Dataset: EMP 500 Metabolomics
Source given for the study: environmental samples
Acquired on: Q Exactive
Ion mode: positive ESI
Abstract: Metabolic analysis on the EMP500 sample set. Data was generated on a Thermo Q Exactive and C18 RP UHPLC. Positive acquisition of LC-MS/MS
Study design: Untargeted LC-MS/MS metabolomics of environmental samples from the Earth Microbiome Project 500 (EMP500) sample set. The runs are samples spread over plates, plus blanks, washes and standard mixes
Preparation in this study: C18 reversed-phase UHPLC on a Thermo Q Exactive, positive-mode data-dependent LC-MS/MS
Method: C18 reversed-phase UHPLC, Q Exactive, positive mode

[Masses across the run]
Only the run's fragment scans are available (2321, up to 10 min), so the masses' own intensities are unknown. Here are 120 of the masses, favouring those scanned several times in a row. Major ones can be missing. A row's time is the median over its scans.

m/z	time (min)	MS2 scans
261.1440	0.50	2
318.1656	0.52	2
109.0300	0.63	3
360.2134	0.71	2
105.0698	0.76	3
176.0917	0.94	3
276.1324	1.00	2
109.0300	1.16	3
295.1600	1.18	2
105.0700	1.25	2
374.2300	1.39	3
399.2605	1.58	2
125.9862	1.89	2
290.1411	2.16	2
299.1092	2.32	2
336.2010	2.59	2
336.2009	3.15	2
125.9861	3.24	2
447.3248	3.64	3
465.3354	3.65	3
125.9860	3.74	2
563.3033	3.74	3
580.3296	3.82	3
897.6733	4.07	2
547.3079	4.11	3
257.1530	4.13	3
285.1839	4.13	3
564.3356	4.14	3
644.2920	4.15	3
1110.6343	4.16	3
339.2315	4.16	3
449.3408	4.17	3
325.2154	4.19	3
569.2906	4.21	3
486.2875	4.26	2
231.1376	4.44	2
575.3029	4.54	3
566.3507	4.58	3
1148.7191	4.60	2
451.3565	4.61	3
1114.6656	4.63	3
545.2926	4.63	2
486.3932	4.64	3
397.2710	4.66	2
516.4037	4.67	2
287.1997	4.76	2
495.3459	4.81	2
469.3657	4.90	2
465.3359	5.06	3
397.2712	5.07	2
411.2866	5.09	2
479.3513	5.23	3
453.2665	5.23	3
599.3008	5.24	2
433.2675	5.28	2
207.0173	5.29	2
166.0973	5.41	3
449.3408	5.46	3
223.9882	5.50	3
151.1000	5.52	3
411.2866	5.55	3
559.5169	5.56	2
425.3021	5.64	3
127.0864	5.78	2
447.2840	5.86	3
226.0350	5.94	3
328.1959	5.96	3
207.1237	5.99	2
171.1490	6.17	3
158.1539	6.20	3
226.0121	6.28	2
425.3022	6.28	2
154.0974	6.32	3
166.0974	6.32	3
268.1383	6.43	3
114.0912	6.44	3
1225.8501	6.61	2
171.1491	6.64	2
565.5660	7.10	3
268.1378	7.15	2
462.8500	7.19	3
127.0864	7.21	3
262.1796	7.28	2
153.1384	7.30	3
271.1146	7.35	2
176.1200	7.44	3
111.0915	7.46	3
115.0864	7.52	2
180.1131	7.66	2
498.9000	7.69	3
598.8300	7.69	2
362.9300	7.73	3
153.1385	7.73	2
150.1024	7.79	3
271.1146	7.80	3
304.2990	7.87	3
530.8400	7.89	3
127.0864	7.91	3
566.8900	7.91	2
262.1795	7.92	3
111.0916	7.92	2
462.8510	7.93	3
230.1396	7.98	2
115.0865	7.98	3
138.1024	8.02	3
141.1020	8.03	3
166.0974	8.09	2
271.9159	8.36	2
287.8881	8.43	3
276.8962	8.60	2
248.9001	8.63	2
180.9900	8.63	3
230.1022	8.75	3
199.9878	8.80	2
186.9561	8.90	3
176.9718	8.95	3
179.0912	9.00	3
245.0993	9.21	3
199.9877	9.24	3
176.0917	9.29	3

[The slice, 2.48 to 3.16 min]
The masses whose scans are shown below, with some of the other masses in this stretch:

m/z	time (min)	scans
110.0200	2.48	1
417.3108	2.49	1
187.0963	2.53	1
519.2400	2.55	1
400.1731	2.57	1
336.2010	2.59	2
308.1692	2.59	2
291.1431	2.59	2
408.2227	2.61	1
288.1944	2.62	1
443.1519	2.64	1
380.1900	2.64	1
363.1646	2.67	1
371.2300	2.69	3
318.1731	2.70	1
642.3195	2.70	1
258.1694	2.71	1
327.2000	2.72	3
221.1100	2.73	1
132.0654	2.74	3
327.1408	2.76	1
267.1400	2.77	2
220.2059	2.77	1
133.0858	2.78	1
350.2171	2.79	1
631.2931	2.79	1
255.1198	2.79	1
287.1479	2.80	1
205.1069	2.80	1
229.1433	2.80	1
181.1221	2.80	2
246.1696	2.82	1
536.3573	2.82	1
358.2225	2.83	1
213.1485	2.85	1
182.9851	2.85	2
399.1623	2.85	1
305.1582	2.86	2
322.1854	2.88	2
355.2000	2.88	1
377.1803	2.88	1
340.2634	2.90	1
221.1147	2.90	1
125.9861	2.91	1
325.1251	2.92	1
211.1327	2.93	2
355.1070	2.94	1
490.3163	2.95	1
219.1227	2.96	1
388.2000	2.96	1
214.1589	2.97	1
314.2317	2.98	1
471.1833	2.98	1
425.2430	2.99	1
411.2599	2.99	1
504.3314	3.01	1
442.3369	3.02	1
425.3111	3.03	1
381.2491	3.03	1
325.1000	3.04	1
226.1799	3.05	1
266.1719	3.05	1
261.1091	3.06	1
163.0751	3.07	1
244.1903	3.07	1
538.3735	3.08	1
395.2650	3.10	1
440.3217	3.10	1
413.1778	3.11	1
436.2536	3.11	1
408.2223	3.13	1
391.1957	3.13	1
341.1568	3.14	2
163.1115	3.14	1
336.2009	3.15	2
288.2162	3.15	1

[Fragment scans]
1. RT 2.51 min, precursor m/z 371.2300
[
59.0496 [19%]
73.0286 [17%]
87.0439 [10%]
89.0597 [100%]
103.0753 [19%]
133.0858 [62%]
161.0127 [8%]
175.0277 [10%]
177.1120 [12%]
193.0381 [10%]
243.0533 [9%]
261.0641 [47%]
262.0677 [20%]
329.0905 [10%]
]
By mass alone: 133.0858 C6H13O3+, 103.0753 C5H11O2+, 89.0597 C4H9O2+, 87.0439 C4H7O2+, 73.0286 C3H5O2+, 59.0496 C3H7O+.

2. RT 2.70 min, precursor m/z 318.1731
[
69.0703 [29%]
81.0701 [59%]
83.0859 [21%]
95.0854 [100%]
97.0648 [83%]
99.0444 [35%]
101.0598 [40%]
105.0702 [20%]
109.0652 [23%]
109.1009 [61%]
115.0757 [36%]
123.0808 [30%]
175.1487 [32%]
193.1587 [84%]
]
Composition C15H28NO4S+; not identified further. Confidence 0.95.
Fragment ions:
- 193.1587 C13H21O+
- 175.1487 C13H19+
- 123.0808 C8H11O+
- 115.0757 C6H11O2+
- 109.1009 C8H13+
- 109.0652 C7H9O+
- 105.0702 C8H9+
- 101.0598 C5H9O2+
- 99.0444 C5H7O2+
- 97.0648 C6H9O+
- 95.0854 C7H11+
- 83.0859 C6H11+
- 81.0701 C6H9+
- 69.0703 C5H9+

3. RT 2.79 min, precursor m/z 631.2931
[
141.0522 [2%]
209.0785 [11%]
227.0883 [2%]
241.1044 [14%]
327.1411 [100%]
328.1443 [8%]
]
Composition C28H48NaO14+; not identified further. Confidence 0.97.
Fragment ions:
- 327.1411 C14H24NaO7+
- 241.1044 C10H18NaO5+
- 209.0785 C9H14NaO4+

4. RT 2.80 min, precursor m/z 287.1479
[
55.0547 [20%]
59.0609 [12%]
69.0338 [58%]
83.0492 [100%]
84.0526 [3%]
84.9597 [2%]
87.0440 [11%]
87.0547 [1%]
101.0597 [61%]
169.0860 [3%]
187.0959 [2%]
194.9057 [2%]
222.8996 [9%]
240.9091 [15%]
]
Composition C14H23O6+; not identified further. Confidence 0.99.
Fragment ions:
- 101.0597 C5H9O2+
- 87.0440 C4H7O2+
- 83.0492 C5H7O+
- 69.0338 C4H5O+
- 55.0547 C4H7+

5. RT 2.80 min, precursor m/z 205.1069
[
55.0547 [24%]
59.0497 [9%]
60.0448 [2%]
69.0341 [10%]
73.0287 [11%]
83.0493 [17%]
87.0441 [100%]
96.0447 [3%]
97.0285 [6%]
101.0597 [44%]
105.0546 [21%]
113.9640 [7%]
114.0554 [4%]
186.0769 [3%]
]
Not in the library, but it fragments like Ethylene glycol diglycidyl ether (C(COCC1CO1)OCC1CO1) offset by +30.0106 = +CH2O. 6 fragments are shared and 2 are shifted. Formula C9H16O5, [M+H]+. The scaffold is a hypothesis.
Fragment ions:
- 105.0546 C4H9O3+
- 101.0597 C5H9O2+
- 87.0441 C4H7O2+
- 83.0493 C5H7O+
- 73.0287 C3H5O2+
- 59.0497 C3H7O+
- 55.0547 C4H7+

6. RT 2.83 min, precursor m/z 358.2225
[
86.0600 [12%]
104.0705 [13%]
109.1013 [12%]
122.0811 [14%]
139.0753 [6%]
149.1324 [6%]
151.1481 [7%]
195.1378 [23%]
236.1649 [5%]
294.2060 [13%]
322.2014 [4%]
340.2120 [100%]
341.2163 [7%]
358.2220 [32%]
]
Composition C18H32NO6+; not identified further. Confidence 0.98.
Fragment ions:
- 358.2220 C18H32NO6+ (precursor)
- 340.2120 C18H30NO5+
- 322.2014 C18H28NO4+
- 294.2060 C17H28NO3+
- 236.1649 C14H22NO2+
- 195.1378 C12H19O2+
- 151.1481 C11H19+
- 149.1324 C11H17+
- 139.0753 C8H11O2+
- 122.0811 C4H12NO3+
- 109.1013 C8H13+
- 104.0705 C4H10NO2+
- 86.0600 C4H8NO+

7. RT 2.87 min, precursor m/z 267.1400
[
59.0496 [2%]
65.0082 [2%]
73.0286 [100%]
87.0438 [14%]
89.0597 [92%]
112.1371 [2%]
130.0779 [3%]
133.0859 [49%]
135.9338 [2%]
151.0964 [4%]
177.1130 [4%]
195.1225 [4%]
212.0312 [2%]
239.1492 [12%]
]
By mass alone: 89.0597 C4H9O2+, 87.0438 C4H7O2+, 73.0286 C3H5O2+.

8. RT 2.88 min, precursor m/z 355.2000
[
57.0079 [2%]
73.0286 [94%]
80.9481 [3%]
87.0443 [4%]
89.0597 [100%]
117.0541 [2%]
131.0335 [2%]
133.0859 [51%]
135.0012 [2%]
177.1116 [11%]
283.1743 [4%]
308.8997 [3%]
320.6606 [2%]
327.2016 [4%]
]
Ranked ion formulas (unconfirmed): C17H33NaO4P+ 0.18. By mass alone: 133.0859 C6H13O3+, 89.0597 C4H9O2+, 73.0286 C3H5O2+.

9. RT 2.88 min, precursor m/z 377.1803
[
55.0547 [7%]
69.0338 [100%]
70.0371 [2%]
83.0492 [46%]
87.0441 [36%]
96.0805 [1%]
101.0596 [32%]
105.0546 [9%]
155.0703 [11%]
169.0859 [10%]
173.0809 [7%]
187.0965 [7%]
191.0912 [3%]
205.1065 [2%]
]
Composition C17H29O9+; not identified further. Confidence 0.98.
Fragment ions:
- 187.0965 C9H15O4+
- 173.0809 C8H13O4+
- 169.0859 C9H13O3+
- 155.0703 C8H11O3+
- 105.0546 C4H9O3+
- 101.0596 C5H9O2+
- 87.0441 C4H7O2+
- 83.0492 C5H7O+
- 69.0338 C4H5O+
- 55.0547 C4H7+

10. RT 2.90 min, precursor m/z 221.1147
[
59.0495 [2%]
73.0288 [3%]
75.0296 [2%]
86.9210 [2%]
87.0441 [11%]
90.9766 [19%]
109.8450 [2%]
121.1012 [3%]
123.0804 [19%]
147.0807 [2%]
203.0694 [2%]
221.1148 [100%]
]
Tentative composition C11H18NaO3+. Another ion of the same compound would help confirm this. Confidence 0.61.
Fragment ions:
- 221.1148 C11H18NaO3+ (precursor)
- 147.0807 C10H11O+
- 123.0804 C8H11O+
- 121.1012 C9H13+
- 87.0441 C4H7O2+
- 73.0288 C3H5O2+
- 59.0495 C3H7O+

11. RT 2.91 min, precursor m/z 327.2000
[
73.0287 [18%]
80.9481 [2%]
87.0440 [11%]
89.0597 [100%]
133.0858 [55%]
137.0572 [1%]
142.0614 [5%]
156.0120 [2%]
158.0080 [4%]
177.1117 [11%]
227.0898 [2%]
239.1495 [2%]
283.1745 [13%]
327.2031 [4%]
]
[M+H]+ of C14H30O8, probably heptaethylene glycol, OCCOCCOCCOCCOCCOCCOCCO. Confidence 0.74.
Candidates for C14H30O8 [M+H]+, with the chance of each:
- heptaethylene glycol, OCCOCCOCCOCCOCCOCCOCCO (0.74)
- other (0.26)
Fragment ions:
- 327.2031 C14H31O8+ (precursor)
- 283.1745 C12H27O7+
- 177.1117 C8H17O4+ from *CCOCCOCCOCCO
- 133.0858 C6H13O3+ from *CCOCCOCCO
- 89.0597 C4H9O2+ from *CCOCCO
- 87.0440 C4H7O2+
- 73.0287 C3H5O2+

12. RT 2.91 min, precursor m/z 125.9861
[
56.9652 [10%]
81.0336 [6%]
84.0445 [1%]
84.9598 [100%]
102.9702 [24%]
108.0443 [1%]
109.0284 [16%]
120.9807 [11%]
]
Probably not a sample metabolite as such: calcium adduct ion, CaC3H4NO2+. Confidence 0.65.

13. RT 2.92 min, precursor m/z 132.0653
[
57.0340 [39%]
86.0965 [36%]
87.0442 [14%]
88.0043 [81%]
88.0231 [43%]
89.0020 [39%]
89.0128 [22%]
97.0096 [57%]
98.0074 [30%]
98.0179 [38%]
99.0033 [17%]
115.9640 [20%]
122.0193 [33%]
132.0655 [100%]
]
Tentative composition C5H10NO3+. This spectrum alone may not be enough to confirm it. Much of the strong signal is not assigned to this ion.

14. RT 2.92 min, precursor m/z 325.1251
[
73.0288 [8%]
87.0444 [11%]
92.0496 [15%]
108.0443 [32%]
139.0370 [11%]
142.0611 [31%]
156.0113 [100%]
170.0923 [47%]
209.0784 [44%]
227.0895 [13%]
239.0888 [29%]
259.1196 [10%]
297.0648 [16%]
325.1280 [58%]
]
By mass alone: 170.0923 C7H12N3O2+, 142.0611 C5H8N3O2+, 108.0443 C6H6NO+, 92.0496 C6H6N+, 87.0444 C4H7O2+, 73.0288 C3H5O2+.

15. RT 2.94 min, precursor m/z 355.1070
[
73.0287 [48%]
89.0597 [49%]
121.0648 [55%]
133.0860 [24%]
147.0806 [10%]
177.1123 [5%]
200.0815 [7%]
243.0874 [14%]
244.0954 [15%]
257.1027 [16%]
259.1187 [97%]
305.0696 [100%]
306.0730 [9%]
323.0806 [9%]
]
Tentative composition C14H19N4O5S+. Confidence 0.69.
Fragment ions:
- 323.0806 C13H15N4O4S+
- 305.0696 C13H13N4O3S+
- 259.1187 C13H15N4O2+
- 257.1027 C13H13N4O2+
- 244.0954 C12H12N4O2+•
- 243.0874 C12H11N4O2+
- 200.0815 C11H10N3O+
- 147.0806 C10H11O+
- 133.0860 C6H13O3+
- 121.0648 C8H9O+
- 89.0597 C4H9O2+
- 73.0287 C3H5O2+

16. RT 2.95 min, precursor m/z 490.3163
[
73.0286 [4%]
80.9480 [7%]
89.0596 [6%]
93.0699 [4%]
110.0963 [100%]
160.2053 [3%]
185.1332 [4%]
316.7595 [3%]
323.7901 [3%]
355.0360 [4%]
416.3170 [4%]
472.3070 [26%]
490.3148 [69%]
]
Composition C28H44NO6+; not identified further. Confidence 1.00.
Fragment ions:
- 490.3148 C28H44NO6+ (precursor)
- 472.3070 C28H42NO5+
- 416.3170 C26H42NO3+
- 110.0963 C7H12N+
- 93.0699 C7H9+

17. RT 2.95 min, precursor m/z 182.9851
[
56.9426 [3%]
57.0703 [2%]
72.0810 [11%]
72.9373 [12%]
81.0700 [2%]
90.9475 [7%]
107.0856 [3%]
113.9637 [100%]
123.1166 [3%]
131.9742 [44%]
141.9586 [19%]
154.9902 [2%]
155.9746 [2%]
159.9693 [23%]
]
Likely inorganic or metal-containing ion. Confidence 0.80.

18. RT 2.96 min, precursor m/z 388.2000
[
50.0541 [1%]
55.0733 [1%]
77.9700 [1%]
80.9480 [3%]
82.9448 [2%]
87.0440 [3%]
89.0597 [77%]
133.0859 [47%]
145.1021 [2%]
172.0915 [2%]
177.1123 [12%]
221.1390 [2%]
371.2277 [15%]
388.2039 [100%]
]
By mass alone: 133.0859 C6H13O3+, 89.0597 C4H9O2+.

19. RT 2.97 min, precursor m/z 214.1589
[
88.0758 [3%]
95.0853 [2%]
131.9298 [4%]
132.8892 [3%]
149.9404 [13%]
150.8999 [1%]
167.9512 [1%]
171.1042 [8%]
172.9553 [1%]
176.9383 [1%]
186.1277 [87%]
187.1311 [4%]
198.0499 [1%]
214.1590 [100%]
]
Composition C15H20N+; not identified further. Confidence 0.95.
Fragment ions:
- 214.1590 C15H20N+ (precursor)
- 186.1277 C13H16N+

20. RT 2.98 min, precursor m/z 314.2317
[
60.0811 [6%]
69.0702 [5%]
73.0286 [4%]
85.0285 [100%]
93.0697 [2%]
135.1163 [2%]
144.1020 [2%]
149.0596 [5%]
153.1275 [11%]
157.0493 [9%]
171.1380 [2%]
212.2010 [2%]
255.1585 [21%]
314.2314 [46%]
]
[M+H]+ of CAR 10:1, C17H31NO4 (rule-based lipid annotation).
Fragment ions:
- 314.2314 C17H32NO4+ (precursor)
- 255.1585 C14H23O4+
- 157.0493 C7H9O4+
- 153.1275 C10H17O+
- 149.0596 C9H9O2+
- 85.0285 C4H5O2+
- 69.0702 C5H9+
- 60.0811 C3H10N+

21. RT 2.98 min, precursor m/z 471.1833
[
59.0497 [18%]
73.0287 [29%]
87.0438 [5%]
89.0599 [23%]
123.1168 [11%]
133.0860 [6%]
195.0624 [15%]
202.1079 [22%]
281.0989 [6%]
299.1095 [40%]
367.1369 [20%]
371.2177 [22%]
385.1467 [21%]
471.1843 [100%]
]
Ion C20H32NaO11+, likely [M+Na]+ of C20H32O11; structure open. This scan alone may not settle the call. Confidence 0.92.
Candidates for C20H32O11 [M+Na]+, with the chance of each:
- CC(O)CC(=O)OC(C)CC(=O)OC(C)CC(=O)OC(C)CC(=O)OC(C)CC(=O)O (0.34)
- COCOC(C=CC(=O)O)C(C)OC(=O)C=CC(OCOC)C(C)OC(=O)CC(C)O (0.03)
- other (0.63)
Fragment ions:
- 471.1843 C20H32NaO11+ (precursor)
- 385.1467 C16H26NaO9+
- 299.1095 C12H20NaO7+
- 281.0989 C12H18NaO6+
- 195.0624 C8H12NaO4+
- 133.0860 C6H13O3+
- 123.1168 C9H15+
- 89.0599 C4H9O2+
- 87.0438 C4H7O2+
- 73.0287 C3H5O2+
- 59.0497 C3H7O+

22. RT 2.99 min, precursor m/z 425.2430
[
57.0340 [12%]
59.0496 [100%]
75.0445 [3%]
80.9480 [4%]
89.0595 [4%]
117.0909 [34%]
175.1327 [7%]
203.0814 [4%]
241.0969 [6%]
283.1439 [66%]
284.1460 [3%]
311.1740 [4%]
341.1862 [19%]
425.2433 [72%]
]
Tentative composition C25H33N2O4+. Confidence 0.76.
Fragment ions:
- 425.2433 C25H33N2O4+ (precursor)
- 341.1862 C20H25N2O3+
- 311.1740 C19H23N2O2+
- 283.1439 C17H19N2O2+
- 241.0969 C14H13N2O2+
- 203.0814 C11H11N2O2+
- 175.1327 C9H19O3+
- 117.0909 C6H13O2+
- 59.0496 C3H7O+
- 57.0340 C3H5O+

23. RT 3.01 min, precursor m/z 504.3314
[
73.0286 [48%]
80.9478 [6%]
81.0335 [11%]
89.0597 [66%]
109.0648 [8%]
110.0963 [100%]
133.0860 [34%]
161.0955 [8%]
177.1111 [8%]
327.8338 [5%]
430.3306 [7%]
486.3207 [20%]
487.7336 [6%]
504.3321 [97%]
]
Tentative composition C29H46NO6+. Confidence 0.80.
Fragment ions:
- 504.3321 C29H46NO6+ (precursor)
- 486.3207 C29H44NO5+
- 430.3306 C27H44NO3+
- 161.0955 C11H13O+
- 110.0963 C7H12N+
- 109.0648 C7H9O+
- 81.0335 C5H5O+
- 73.0286 C3H5O2+

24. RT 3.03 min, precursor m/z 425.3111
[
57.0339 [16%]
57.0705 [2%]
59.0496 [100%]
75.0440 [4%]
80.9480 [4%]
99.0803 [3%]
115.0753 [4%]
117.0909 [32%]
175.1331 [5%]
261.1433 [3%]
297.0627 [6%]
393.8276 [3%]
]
Putatively PPG (7) (C21H44O8, [M+H]+): CC(O)COC(C)COC(C)COC(C)COC(C)COC(C)COC(C)CO.
Fragment ions:
- 175.1331 C9H19O3+
- 117.0909 C6H13O2+
- 115.0753 C6H11O2+
- 99.0803 C6H11O+
- 59.0496 C3H7O+
- 57.0339 C3H5O+

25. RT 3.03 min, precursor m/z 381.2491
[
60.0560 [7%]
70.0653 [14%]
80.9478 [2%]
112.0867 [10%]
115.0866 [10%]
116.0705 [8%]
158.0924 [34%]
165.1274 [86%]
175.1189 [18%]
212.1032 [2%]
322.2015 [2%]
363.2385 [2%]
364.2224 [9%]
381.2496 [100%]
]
Ion C19H33N4O4+, likely [M+H]+ of C19H32N4O4; structure open. Confidence 0.98.
Candidates for C19H32N4O4 [M+H]+, with the chance of each:
- CCCCCc1cc(C)c(CCC(=O)NC(CCCNC(=N)N)C(=O)O)o1 (in silico) (0.12)
- other (0.88)
Fragment ions:
- 381.2496 C19H33N4O4+ (precursor)
- 364.2224 C19H30N3O4+
- 175.1189 C6H15N4O2+
- 165.1274 C11H17O+
- 158.0924 C6H12N3O2+
- 116.0705 C5H10NO2+
- 115.0866 C5H11N2O+
- 112.0867 C5H10N3+
- 70.0653 C4H8N+

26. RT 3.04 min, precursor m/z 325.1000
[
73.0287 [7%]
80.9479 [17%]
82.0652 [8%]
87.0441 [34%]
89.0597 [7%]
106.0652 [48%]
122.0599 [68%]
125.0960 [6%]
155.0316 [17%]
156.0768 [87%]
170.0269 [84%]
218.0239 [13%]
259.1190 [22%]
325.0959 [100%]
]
By mass alone: 156.0768 C6H10N3O2+, 106.0652 C7H8N+, 89.0597 C4H9O2+, 87.0441 C4H7O2+, 82.0652 C5H8N+, 73.0287 C3H5O2+.

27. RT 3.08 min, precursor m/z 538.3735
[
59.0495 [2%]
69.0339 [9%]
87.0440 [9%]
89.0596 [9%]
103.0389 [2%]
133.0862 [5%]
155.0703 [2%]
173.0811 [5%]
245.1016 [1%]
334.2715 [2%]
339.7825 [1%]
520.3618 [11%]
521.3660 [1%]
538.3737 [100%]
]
Ion C30H52NO7+; neutral C30H51NO7, RDBE 6; structure open.
Fragment ions:
- 538.3737 C30H52NO7+ (precursor)
- 520.3618 C30H50NO6+
- 245.1016 C11H17O6+
- 173.0811 C8H13O4+
- 155.0703 C8H11O3+
- 103.0389 C4H7O3+
- 87.0440 C4H7O2+
- 69.0339 C4H5O+
- 59.0495 C3H7O+

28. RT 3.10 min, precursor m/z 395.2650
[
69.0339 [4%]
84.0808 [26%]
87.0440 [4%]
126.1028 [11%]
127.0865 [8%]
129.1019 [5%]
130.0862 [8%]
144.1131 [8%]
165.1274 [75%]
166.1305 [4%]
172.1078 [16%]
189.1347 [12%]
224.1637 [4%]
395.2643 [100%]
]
Ion C20H35N4O4+, likely [M+H]+ of C20H34N4O4; structure open. Confidence 0.74.
Fragment ions:
- 395.2643 C20H35N4O4+ (precursor)
- 224.1637 C13H22NO2+
- 189.1347 C7H17N4O2+
- 172.1078 C7H14N3O2+
- 165.1274 C11H17O+
- 144.1131 C6H14N3O+
- 130.0862 C6H12NO2+
- 129.1019 C6H13N2O+
- 127.0865 C6H11N2O+
- 126.1028 C6H12N3+
- 87.0440 C4H7O2+
- 84.0808 C5H10N+
- 69.0339 C4H5O+

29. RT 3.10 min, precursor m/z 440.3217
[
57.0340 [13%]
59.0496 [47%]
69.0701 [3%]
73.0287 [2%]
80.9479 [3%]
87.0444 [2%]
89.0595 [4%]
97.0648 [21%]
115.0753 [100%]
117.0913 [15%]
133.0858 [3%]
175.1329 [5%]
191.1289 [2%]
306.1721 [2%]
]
Ion C21H46NO8+, likely [M+NH4]+ of C21H42O8; structure open. Confidence 0.98.
Candidates for C21H42O8 [M+NH4]+, with the chance of each:
- CC(O)COC(C)COC(C)COC(C)COC(C)COC(C)COCC1CO1 (in silico) (0.10)
- CC(=O)COC(C)COC(C)COC(C)COC(C)COC(C)COC(C)CO (in silico) (0.03)
- other (0.87)
Fragment ions:
- 175.1329 C9H19O3+
- 117.0913 C6H13O2+
- 115.0753 C6H11O2+
- 97.0648 C6H9O+
- 89.0595 C4H9O2+
- 59.0496 C3H7O+
- 57.0340 C3H5O+

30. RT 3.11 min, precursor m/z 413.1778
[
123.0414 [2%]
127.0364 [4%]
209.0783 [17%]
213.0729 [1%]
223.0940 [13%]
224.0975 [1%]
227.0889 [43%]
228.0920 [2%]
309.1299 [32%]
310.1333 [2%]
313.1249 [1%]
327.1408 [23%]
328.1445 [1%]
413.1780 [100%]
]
Ion C18H30NaO9+, likely [M+Na]+ of C18H30O9; structure open. Confidence 0.96.
Fragment ions:
- 413.1780 C18H30NaO9+ (precursor)
- 327.1408 C14H24NaO7+
- 309.1299 C14H22NaO6+
- 227.0889 C9H16NaO5+
- 223.0940 C10H16NaO4+
- 209.0783 C9H14NaO4+
- 127.0364 C4H8NaO3+

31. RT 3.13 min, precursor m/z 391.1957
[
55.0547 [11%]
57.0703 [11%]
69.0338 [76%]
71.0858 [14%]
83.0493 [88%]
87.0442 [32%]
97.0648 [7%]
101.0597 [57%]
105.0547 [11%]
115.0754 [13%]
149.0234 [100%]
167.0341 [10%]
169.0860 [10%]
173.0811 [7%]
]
Appears at about the same time as scan 30, and the two masses fit one molecule, C18H30O9, as [M+Na]+ there and [M+H]+ here. So this ion is probably C18H31O9+.
Fragment ions:
- 173.0811 C8H13O4+
- 169.0860 C9H13O3+
- 167.0341 C8H7O4+
- 149.0234 C8H5O3+
- 115.0754 C6H11O2+
- 105.0547 C4H9O3+
- 101.0597 C5H9O2+
- 97.0648 C6H9O+
- 87.0442 C4H7O2+
- 83.0493 C5H7O+
- 71.0858 C5H11+
- 69.0338 C4H5O+
- 57.0703 C4H9+
- 55.0547 C4H7+

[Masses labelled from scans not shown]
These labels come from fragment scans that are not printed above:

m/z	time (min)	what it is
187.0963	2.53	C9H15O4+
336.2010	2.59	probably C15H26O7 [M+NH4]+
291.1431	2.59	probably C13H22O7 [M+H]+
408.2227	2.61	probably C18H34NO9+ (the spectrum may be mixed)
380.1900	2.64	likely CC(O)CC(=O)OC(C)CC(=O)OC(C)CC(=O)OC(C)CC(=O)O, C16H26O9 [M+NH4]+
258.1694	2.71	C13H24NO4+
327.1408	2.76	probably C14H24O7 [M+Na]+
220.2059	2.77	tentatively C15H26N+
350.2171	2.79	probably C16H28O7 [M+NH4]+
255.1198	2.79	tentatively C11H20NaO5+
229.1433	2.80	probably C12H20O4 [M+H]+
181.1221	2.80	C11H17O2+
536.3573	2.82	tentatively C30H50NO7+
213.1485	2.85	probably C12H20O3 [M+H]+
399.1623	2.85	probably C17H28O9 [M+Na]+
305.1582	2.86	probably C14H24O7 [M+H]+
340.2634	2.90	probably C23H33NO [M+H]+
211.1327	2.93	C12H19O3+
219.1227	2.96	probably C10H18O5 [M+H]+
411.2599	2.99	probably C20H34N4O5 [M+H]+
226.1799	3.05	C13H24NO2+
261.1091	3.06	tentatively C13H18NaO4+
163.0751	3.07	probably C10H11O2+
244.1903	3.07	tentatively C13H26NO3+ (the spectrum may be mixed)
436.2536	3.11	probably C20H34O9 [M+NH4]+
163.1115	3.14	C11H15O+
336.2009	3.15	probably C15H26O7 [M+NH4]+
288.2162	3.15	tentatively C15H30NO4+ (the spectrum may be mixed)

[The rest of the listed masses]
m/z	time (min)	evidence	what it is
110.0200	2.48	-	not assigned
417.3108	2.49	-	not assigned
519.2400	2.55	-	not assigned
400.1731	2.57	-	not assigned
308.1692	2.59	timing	probably [M+NH4]+ of the molecule that gives 291.1431 (C13H22O7)
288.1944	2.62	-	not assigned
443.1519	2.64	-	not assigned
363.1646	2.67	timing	probably [M+H]+ of the molecule that gives 380.1900 (C16H26O9)
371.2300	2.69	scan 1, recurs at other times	not assigned (perhaps background, or a peak's tail)
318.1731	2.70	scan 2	C15H28NO4S+
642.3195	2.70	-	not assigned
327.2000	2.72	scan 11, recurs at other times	likely heptaethylene glycol, C14H30O8 [M+H]+, usually a lab contaminant (perhaps background, or a peak's tail)
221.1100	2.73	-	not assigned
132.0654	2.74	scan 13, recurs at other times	tentatively C5H10NO3+ (the spectrum may be mixed) (perhaps background, or a peak's tail)
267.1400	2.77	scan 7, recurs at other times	not assigned (perhaps background, or a peak's tail)
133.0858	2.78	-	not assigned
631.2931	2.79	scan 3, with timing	probably [2M+Na]+ of the molecule that gives 305.1582 (C14H24O7)
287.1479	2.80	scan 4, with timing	probably [M+H-H2O]+ of the molecule that gives 305.1582 (C14H24O7)
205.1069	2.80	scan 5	probably C9H16O5 [M+H]+
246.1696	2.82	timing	probably [M+NH4]+ of the molecule that gives 229.1433 (C12H20O4)
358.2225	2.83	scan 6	C18H32NO6+
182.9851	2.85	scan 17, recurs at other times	probably an inorganic or metal-containing ion (perhaps background, or a peak's tail)
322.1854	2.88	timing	probably [M+NH4]+ of the molecule that gives 305.1582 (C14H24O7)
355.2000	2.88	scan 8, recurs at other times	not assigned (perhaps background, or a peak's tail)
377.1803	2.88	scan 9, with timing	probably [M+H]+ of the molecule that gives 399.1623 (C17H28O9)
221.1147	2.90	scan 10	tentatively C11H18NaO3+
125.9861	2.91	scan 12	probably a calcium adduct ion
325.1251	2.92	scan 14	not assigned
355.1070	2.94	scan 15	tentatively C14H19N4O5S+
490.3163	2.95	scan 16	C28H44NO6+
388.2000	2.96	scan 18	not assigned
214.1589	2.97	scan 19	C15H20N+
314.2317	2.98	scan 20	CAR 10:1, C17H31NO4 [M+H]+
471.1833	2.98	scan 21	probably C20H32O11 [M+Na]+
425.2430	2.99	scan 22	tentatively C25H33N2O4+
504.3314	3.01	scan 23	tentatively C29H46NO6+
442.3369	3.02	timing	probably [M+NH4]+ of the molecule that gives 425.3111 (putatively PPG (7)), usually a lab contaminant
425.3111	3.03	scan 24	putatively PPG (7), C21H44O8 [M+H]+, usually a lab contaminant
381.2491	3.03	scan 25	probably C19H32N4O4 [M+H]+
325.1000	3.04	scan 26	not assigned
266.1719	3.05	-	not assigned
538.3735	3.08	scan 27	C30H52NO7+
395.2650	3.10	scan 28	probably C20H34N4O4 [M+H]+
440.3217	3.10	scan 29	probably C21H42O8 [M+NH4]+
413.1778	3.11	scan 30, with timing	probably [M+Na]+ of the molecule that gives 391.1957 (C18H30O9)
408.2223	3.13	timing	probably [M+NH4]+ of the molecule that gives 391.1957 (C18H30O9)
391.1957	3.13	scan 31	probably C18H30O9 [M+H]+
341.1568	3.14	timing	probably [M+Na]+ of the molecule that gives 336.2009 (C15H26O7)

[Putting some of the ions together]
- At 2.59 min, 2 masses probably come from one molecule, C13H22O7: 291.1431 [M+H]+ and 308.1692 [M+NH4]+.
- At 2.64 min, 2 masses probably come from one molecule, likely CC(O)CC(=O)OC(C)CC(=O)OC(C)CC(=O)OC(C)CC(=O)O (C16H26O9): 380.1900 [M+NH4]+ and 363.1646 [M+H]+.
- At 2.80 min, 2 masses probably come from one molecule, C12H20O4: 229.1433 [M+H]+ and 246.1696 [M+NH4]+.
- At 2.85 min, 2 masses probably come from one molecule, C17H28O9: 399.1623 [M+Na]+ and 377.1803 [M+H]+.
- At 2.86 min, 4 masses probably come from one molecule, C14H24O7: 305.1582 [M+H]+, 322.1854 [M+NH4]+, 287.1479 [M+H-H2O]+ and 631.2931 [2M+Na]+.
- At 3.03 min, 2 masses probably come from one molecule, putatively PPG (7) (C21H44O8), usually a lab contaminant: 425.3111 [M+H]+ and 442.3369 [M+NH4]+.
- At 3.13 min, 3 masses probably come from one molecule, C18H30O9: 391.1957 [M+H]+, 413.1778 [M+Na]+ and 408.2223 [M+NH4]+.
- At 3.15 min, 2 masses probably come from one molecule, C15H26O7: 336.2009 [M+NH4]+ and 341.1568 [M+Na]+.